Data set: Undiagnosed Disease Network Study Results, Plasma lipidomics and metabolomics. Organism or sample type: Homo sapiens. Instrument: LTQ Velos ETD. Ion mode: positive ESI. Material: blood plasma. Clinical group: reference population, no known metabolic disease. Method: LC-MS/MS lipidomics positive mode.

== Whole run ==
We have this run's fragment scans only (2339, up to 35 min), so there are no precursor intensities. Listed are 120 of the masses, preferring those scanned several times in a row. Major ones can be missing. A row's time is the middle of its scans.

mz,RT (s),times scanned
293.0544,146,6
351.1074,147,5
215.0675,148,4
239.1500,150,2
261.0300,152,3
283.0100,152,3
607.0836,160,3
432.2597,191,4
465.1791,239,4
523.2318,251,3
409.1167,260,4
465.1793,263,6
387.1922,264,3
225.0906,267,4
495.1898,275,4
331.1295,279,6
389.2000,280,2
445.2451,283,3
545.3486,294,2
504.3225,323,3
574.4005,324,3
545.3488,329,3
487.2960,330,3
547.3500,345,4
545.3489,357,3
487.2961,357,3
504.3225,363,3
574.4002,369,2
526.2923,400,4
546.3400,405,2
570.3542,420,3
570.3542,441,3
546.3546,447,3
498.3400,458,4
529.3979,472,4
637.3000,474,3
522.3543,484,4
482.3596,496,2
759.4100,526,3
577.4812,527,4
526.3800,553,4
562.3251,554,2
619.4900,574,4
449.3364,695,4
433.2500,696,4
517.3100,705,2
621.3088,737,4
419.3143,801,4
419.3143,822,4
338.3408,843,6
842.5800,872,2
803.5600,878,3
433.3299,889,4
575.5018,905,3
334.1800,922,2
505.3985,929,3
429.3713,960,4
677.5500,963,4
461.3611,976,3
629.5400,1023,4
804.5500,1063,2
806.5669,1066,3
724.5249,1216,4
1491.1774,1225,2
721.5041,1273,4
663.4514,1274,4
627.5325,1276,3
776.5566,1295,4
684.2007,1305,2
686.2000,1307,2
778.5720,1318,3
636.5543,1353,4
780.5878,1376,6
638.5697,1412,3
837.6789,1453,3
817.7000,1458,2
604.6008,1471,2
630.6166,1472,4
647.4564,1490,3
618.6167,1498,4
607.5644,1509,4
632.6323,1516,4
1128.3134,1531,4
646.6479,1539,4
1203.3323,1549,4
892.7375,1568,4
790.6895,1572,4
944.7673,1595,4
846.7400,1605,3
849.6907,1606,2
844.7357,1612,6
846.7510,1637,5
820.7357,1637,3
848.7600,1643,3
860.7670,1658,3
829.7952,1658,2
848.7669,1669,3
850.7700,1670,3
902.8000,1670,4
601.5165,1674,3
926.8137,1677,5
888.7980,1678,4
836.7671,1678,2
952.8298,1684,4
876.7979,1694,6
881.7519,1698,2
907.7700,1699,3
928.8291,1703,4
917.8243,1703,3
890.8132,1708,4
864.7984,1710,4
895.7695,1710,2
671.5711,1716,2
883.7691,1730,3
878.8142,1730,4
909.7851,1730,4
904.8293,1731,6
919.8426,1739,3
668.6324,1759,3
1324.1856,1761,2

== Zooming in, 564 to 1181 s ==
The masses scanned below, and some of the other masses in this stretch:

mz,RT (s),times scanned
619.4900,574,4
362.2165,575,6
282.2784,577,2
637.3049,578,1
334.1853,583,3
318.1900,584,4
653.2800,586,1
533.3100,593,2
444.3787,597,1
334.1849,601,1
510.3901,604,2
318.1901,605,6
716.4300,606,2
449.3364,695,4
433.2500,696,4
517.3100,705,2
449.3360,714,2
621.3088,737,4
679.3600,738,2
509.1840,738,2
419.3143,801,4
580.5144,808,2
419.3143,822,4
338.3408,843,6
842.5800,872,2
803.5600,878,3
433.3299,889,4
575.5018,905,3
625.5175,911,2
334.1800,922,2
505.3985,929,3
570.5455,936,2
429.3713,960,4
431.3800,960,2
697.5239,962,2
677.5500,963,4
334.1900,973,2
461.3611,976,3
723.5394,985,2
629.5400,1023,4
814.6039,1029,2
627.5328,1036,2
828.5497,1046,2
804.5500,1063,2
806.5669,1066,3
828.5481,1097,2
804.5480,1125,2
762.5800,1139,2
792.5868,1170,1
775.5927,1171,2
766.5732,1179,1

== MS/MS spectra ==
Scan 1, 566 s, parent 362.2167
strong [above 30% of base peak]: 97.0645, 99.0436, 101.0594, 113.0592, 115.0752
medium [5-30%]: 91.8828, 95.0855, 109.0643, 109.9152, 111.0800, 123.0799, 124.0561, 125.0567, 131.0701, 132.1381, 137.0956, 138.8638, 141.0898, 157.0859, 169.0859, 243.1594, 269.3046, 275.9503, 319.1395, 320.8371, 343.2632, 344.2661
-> C17H32NO7+; most likely C17H28O7 as [M+NH4]+. No structure assigned.
Annotated peaks: 95.0855 C7H11+ | 97.0645 C6H9O+ | 99.0436 C5H7O2+ | 101.0594 C5H9O2+ | 109.0643 C7H9O+ | 111.0800 C7H11O+ | 113.0592 C6H9O2+ | 115.0752 C6H11O2+ | 123.0799 C8H11O+ | 131.0701 C6H11O3+ | 137.0956 C9H13O+ | 141.0898 C8H13O2+ | 157.0859 C8H13O3+ | 169.0859 C9H13O3+ loss of C8H19NO4 | 243.1594 C13H23O4+ loss of C4H9NO3

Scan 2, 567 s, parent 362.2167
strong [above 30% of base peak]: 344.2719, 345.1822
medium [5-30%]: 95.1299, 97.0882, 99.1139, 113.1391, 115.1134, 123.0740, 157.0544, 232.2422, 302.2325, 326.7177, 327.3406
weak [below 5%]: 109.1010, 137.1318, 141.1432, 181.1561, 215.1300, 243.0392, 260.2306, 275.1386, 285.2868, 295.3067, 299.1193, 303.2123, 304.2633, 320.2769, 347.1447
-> Ion formula C17H32NO7+; adduct and structure open. This scan alone may not settle the call.

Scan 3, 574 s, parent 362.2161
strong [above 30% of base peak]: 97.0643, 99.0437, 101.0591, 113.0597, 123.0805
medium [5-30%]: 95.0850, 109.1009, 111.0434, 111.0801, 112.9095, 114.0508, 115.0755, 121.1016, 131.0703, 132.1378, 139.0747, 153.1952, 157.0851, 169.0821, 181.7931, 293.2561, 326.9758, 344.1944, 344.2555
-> C17H32NO7+; most likely C17H28O7 as [M+NH4]+. No structure assigned.
Annotated peaks: 95.0850 C7H11+ | 97.0643 C6H9O+ | 99.0437 C5H7O2+ | 101.0591 C5H9O2+ | 109.1009 C8H13+ | 111.0434 C6H7O2+ | 111.0801 C7H11O+ | 113.0597 C6H9O2+ | 115.0755 C6H11O2+ | 121.1016 C9H13+ | 123.0805 C8H11O+ | 131.0703 C6H11O3+ | 139.0747 C8H11O2+ | 157.0851 C8H13O3+

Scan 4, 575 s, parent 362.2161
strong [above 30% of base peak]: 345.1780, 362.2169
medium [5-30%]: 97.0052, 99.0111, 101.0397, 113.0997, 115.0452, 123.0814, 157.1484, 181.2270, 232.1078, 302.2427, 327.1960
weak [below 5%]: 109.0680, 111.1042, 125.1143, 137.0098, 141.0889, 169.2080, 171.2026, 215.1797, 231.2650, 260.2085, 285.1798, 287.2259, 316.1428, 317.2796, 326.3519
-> Ion formula C17H32NO7+; adduct and structure open. This scan alone may not settle the call.

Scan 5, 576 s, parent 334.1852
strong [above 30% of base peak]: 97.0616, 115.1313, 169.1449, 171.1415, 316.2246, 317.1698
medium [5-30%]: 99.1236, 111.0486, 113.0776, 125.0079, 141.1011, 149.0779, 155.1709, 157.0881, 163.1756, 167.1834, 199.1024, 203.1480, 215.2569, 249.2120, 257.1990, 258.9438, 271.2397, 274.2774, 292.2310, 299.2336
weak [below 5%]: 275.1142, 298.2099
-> Ion formula C15H28NO7+; adduct and structure open. This scan alone may not settle the call.

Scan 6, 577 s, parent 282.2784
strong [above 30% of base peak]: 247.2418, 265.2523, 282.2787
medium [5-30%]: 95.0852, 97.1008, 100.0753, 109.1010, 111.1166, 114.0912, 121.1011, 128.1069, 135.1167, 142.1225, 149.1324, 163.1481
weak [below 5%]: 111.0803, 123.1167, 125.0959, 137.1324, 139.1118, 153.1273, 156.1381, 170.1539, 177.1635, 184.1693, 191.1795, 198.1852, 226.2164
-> Tentatively the lipid FA 18:1 amide (C18H35NO, [M+H]+).
Annotated peaks: 95.0852 C7H11+ loss of C11H25NO | 97.1008 C7H13+ loss of C11H23NO | 100.0753 C5H10NO+ loss of C13H26 | 109.1010 C8H13+ loss of C10H23NO | 111.0803 C7H11O+ loss of C11H25N | 111.1166 C8H15+ loss of C10H21NO | 114.0912 C6H12NO+ loss of C12H24 | 121.1011 C9H13+ | 123.1167 C9H15+ loss of C9H21NO | 125.0959 C8H13O+ loss of C10H23N | 128.1069 C7H14NO+ loss of C11H22 | 135.1167 C10H15+ | 137.1324 C10H17+ loss of C8H19NO | 139.1118 C9H15O+ loss of C9H21N | 142.1225 C8H16NO+ loss of C10H20 | 149.1324 C11H17+ | 153.1273 C10H17O+ loss of C8H19N | 156.1381 C9H18NO+ loss of C9H18 | 170.1539 C10H20NO+ loss of C8H16 | 184.1693 C11H22NO+ loss of C7H14 | 198.1852 C12H24NO+ loss of C6H12 | 226.2164 C14H28NO+ loss of C4H8 | 247.2418 C18H31+ loss of H2O + NH3 | 265.2523 C18H33O+ loss of NH3 | 282.2787 C18H36NO+ precursor

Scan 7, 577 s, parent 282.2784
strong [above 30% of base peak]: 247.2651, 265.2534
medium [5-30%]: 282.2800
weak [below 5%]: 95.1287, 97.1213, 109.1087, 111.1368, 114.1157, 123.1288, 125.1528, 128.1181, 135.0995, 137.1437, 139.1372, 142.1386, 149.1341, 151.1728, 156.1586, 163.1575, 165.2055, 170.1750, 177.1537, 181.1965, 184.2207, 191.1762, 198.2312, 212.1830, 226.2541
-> Best ion formula, uncertain: C18H36NO+. This scan alone may not settle the call.

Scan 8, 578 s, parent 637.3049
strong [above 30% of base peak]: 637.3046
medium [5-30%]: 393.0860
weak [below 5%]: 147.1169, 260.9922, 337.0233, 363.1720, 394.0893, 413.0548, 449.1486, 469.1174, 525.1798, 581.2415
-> Best ion formula, uncertain: C33H51O8P2+. This scan alone may not settle the call.
Ranked candidates for C33H50O8P2 [M+H]+: CC(C)(C)c1ccc(OP2(=O)OCC3(CO2)COP(=O)(Oc2ccc(C(C)(C)C)cc2C(C)(C)C)OC3)c(C(C)(C)C)c1: 0.34 | other: 0.66
Annotated peaks: 147.1169 C11H15+ | 260.9922 C5H11O8P2+ | 337.0233 C11H15O8P2+ | 363.1720 C20H28O4P+ | 393.0860 C15H23O8P2+ | 413.0548 C17H19O8P2+ | 449.1486 C19H31O8P2+ loss of C14H20 | 469.1174 C21H27O8P2+ loss of C12H24 | 525.1798 C25H35O8P2+ loss of C8H16 | 581.2415 C29H43O8P2+ loss of C4H8 | 637.3046 C33H51O8P2+ precursor

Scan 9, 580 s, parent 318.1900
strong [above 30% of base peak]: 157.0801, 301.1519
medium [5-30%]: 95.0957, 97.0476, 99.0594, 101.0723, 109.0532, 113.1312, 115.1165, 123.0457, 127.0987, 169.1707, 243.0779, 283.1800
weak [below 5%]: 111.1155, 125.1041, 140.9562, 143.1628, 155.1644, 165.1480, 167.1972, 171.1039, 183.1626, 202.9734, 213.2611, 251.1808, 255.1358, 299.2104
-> Ion formula C15H28NO6+; adduct and structure open. This scan alone may not settle the call.

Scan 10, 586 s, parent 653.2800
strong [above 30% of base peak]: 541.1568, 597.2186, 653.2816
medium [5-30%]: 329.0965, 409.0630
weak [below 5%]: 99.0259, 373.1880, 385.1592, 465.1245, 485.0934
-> Mass differences fit C4H8 to 597.2186. Candidate ion formulas, none certain: C29H49O14S+, score 0.12.

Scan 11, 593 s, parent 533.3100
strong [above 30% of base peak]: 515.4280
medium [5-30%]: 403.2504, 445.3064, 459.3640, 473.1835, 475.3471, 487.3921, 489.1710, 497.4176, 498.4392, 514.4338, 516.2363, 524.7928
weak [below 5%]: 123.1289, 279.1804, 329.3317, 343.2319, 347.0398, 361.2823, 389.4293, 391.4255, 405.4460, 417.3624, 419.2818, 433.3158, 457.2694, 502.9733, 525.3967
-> Best ion formula, uncertain: C30H45O8+. This scan alone may not settle the call.

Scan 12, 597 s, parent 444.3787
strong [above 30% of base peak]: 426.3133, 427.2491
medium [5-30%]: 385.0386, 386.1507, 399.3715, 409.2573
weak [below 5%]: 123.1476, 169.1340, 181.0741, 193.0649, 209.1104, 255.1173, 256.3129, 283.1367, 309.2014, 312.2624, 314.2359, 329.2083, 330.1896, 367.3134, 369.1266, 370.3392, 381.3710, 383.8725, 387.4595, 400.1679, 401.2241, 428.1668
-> Reads as siloxane background ion. This scan alone may not settle the call.

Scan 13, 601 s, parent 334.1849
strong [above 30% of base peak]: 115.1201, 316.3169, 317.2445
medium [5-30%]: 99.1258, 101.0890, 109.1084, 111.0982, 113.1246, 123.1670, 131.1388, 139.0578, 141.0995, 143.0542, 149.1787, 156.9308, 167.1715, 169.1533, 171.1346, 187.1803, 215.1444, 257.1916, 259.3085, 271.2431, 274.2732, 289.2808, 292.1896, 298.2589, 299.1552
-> Ion formula C15H28NO7+; adduct and structure open. This scan alone may not settle the call.

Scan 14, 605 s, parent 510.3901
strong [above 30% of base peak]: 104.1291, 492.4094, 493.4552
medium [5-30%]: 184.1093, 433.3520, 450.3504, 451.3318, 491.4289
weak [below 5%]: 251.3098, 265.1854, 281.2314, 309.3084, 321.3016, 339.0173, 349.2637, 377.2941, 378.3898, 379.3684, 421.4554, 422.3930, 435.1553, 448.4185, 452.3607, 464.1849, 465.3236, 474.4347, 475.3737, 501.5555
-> Best ion formula, uncertain: C26H57NO6P+.

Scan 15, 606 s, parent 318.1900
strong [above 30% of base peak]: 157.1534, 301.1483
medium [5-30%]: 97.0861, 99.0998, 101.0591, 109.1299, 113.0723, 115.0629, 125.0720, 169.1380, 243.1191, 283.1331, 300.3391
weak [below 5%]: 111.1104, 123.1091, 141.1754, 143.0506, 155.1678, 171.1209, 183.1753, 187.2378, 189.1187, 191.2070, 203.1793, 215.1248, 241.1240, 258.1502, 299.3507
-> Ion formula C15H28NO6+; adduct and structure open. This scan alone may not settle the call. Some main peaks are unassigned, so the spectrum may be mixed.

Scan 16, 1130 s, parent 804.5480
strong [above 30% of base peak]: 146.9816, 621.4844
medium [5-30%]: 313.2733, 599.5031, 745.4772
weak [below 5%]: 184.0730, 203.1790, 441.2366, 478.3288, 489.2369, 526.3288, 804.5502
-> C44H80NNaO8P+; most likely C44H80NO8P as [M+Na]+. No structure assigned.
Annotated peaks: 146.9816 C2H5NaO4P+ | 313.2733 C19H37O3+ | 489.2369 C25H39NaO6P+ | 599.5031 C39H67O4+ | 745.4772 C41H71NaO8P+ loss of C3H9N | 804.5502 C44H80NNaO8P+ precursor

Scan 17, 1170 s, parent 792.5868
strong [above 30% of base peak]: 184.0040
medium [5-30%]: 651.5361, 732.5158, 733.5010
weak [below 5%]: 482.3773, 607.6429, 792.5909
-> Best ion formula, uncertain: C46H83NO7P+. This scan alone may not settle the call.

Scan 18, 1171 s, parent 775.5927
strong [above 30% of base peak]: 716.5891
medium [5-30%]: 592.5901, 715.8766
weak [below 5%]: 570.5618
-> Best ion formula, uncertain: C42H84N2O8P+. This scan alone may not settle the call.

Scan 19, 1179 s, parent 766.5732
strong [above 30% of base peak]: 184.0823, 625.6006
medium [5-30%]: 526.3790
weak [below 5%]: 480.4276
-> Best ion formula, uncertain: C44H81NO7P+. This scan alone may not settle the call.

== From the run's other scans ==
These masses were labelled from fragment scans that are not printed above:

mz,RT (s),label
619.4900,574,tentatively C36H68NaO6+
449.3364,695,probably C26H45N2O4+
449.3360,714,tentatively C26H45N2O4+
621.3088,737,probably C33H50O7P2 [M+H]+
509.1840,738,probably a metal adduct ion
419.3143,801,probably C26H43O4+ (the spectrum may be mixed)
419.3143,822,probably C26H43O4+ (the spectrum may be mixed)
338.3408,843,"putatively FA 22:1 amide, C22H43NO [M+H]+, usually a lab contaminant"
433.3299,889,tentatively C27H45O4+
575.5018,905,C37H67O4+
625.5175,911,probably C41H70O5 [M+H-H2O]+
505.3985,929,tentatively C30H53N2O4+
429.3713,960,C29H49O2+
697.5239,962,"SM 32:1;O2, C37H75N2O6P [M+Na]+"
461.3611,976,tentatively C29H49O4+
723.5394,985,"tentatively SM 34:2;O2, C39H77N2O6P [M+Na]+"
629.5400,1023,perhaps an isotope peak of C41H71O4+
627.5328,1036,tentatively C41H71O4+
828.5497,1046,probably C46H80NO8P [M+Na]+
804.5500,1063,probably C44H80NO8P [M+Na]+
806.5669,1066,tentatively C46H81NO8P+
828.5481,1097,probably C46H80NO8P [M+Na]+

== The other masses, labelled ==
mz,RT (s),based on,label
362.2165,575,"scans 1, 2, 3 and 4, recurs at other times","probably C17H28O7 [M+NH4]+ (perhaps background, or a peak's tail)"
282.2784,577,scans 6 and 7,"tentatively FA 18:1 amide, C18H35NO [M+H]+, usually a lab contaminant"
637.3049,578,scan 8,tentatively C33H51O8P2+
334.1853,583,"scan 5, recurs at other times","probably C15H28NO7+ (perhaps background, or a peak's tail)"
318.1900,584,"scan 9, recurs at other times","probably C15H28NO6+ (perhaps background, or a peak's tail)"
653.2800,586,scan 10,no label
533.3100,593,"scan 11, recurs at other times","tentatively C30H45O8+ (perhaps background, or a peak's tail)"
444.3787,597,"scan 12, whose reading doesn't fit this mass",no label
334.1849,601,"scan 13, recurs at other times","probably C15H28NO7+ (perhaps background, or a peak's tail)"
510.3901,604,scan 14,tentatively C26H57NO6P+
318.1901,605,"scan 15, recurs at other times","probably C15H28NO6+ (the spectrum may be mixed) (perhaps background, or a peak's tail)"
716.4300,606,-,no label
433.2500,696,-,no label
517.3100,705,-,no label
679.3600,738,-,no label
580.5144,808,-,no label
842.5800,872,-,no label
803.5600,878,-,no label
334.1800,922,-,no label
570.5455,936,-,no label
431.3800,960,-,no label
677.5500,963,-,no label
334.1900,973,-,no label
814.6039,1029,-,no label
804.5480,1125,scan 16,probably C44H80NO8P [M+Na]+
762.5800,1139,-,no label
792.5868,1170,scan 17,tentatively C46H83NO7P+
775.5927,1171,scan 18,tentatively C42H84N2O8P+
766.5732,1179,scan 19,tentatively C44H81NO7P+